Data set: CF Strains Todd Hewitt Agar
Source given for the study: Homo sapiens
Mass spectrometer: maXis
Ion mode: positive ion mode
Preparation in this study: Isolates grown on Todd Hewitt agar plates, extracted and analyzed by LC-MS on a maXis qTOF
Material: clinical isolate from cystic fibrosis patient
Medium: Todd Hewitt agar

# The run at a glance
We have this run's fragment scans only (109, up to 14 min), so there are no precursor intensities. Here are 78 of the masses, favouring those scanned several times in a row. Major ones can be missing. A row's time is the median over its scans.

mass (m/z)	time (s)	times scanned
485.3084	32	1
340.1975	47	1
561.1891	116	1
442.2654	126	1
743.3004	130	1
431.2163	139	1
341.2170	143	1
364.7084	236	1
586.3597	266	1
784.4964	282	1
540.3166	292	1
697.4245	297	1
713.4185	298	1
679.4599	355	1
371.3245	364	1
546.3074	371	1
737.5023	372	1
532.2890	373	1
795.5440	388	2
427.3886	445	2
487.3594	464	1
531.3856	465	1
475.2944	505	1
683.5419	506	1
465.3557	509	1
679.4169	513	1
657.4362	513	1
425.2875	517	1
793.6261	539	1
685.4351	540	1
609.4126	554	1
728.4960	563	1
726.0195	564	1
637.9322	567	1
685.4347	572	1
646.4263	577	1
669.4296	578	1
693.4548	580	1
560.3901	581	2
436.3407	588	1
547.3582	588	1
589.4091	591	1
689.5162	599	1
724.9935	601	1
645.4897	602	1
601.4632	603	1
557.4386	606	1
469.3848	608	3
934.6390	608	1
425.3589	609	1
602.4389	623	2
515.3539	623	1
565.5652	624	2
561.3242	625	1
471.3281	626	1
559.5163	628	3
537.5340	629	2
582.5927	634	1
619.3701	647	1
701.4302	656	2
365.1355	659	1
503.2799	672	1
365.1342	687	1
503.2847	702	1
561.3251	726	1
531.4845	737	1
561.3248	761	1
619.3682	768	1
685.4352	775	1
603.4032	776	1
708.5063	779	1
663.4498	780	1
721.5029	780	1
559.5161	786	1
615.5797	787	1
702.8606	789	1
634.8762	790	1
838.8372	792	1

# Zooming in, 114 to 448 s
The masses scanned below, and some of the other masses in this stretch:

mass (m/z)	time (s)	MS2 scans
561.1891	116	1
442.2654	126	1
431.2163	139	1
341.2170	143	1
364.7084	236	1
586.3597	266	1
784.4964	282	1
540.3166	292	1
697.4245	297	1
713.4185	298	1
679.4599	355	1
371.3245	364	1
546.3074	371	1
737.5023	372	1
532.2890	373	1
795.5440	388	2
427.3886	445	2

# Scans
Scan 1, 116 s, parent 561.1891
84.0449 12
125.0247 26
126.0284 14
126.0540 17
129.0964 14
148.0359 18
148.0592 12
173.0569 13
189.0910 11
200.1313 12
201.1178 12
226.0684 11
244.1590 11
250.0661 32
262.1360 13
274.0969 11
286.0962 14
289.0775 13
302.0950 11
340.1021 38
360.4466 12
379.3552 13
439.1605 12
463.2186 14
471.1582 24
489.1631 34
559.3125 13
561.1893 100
Tentatively (DAG)(NAM)-None, CC(=O)NC1C(OC2C(CO)OC(O)C(NC(C)=O)C2OC(C)C(=O)O)OC(COC(C)=O)C(O)C1O or a related isomer (C21H34N2O14, [M+Na]+). This ion alone may not settle the call. Estimated probability 0.56.
Fragment ions:
  84.0449: C4H6NO+
  126.0540: C6H8NO2+
  148.0359: C6H7NNaO2+
  148.0592: C5H10NO4+
  173.0569: C9H10NaO2+
  189.0910: C12H13O2+
  340.1021: C15H18NO8+
  561.1893: precursor

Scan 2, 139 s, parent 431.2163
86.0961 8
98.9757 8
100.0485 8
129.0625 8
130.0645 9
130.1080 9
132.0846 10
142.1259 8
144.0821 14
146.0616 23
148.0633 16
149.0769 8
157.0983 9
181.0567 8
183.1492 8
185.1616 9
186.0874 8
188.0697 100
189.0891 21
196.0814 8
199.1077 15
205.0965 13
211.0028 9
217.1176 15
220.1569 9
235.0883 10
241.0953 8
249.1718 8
Low-mass fragments fit 130.0645 C9H8N+, 86.0961 C5H12N+.

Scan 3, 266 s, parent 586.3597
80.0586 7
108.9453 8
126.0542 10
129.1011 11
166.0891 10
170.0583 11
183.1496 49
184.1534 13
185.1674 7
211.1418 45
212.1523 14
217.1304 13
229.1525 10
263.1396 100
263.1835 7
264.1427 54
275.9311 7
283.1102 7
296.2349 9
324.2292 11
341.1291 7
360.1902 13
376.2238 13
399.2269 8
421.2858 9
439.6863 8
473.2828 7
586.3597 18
Ion formula probably C31H48N5O6+. Estimated probability 0.55.
Chance of each structure for C31H47N5O6 [M+H]+:
  CC(C)CC(N)C(=O)N1CCCC1C(=O)NC(CC(C)C)C(=O)N1CCCC1C(=O)NC(Cc1ccccc1)C(=O)O, p=0.09
  CCC(C)C(NC(=O)C1CCCN1C(=O)C(N)CC(C)C)C(=O)N1CCCC1C(=O)NC(Cc1ccccc1)C(=O)O (in silico), p=0.05
  none of these, p=0.86
Fragment ions:
  126.0542: C6H8NO2+
  129.1011: C6H13N2O+
  183.1496: C10H19N2O+
  263.1396: C14H19N2O3+
  283.1102: C21H15O+
  296.2349: C21H30N+
  360.1902: C19H26N3O4+
  399.2269: C23H31N2O4+
  421.2858: C27H37N2O2+
  586.3597: precursor

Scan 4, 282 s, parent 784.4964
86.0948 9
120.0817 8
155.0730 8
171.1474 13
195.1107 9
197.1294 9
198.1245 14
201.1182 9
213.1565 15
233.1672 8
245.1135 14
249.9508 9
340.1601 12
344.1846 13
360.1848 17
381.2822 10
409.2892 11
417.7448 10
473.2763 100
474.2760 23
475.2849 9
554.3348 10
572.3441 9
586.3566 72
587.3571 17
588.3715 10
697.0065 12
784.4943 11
Ion C41H66N7O8+, likely [M+H]+ of C41H65N7O8; structure open. A better scan would help confirm this. Estimated probability 0.77.
Fragment ions:
  86.0948: C5H12N+
  120.0817: C8H10N+
  197.1294: C10H17N2O2+
  340.1601: C14H22N5O5+
  554.3348: C30H44N5O5+
  572.3441: C30H46N5O6+
  784.4943: precursor

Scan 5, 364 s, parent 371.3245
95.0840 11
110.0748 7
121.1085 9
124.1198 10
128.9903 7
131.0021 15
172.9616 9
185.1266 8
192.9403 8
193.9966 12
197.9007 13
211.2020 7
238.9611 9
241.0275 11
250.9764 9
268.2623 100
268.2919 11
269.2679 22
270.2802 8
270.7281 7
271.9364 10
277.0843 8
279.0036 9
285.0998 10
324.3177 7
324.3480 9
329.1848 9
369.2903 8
Ion formula probably C21H43N2O3+. Estimated probability 0.60.
Fragment ions:
  95.0840: C7H11+
  185.1266: C9H17N2O2+
  268.2623: C17H34NO+
  270.2802: C17H36NO+

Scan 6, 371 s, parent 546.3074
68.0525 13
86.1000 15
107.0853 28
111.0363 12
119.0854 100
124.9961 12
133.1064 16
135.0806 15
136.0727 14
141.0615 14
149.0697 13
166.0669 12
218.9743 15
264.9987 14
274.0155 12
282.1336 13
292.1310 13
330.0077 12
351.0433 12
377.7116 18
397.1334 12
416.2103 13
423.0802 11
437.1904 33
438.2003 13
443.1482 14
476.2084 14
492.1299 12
Low-mass fragments fit 119.0854 C9H11+, 107.0853 C8H11+.

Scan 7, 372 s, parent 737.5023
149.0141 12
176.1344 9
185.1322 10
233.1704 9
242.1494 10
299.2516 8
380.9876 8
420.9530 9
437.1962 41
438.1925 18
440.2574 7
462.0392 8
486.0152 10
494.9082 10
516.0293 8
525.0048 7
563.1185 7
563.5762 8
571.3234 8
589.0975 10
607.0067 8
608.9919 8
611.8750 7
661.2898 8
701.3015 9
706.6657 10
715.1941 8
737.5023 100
Unknown.

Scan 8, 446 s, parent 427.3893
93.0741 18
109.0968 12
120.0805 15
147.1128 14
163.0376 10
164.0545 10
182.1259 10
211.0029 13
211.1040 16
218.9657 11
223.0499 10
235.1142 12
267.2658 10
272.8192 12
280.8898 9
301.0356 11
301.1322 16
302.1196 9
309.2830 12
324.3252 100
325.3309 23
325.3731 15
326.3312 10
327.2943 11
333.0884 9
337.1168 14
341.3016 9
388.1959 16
Ion formula probably C25H51N2O3+.

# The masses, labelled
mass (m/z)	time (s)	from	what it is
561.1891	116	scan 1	tentatively (DAG)(NAM)-None or an isomer, C21H34N2O14 [M+Na]+
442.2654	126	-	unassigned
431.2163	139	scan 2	unassigned
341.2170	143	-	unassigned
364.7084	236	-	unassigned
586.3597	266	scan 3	tentatively C31H48N5O6+
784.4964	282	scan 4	probably C41H65N7O8 [M+H]+
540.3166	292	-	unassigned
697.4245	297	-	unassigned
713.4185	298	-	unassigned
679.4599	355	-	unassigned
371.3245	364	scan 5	tentatively C21H43N2O3+
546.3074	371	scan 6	unassigned
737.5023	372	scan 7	unassigned
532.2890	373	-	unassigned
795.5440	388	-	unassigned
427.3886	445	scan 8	tentatively C25H51N2O3+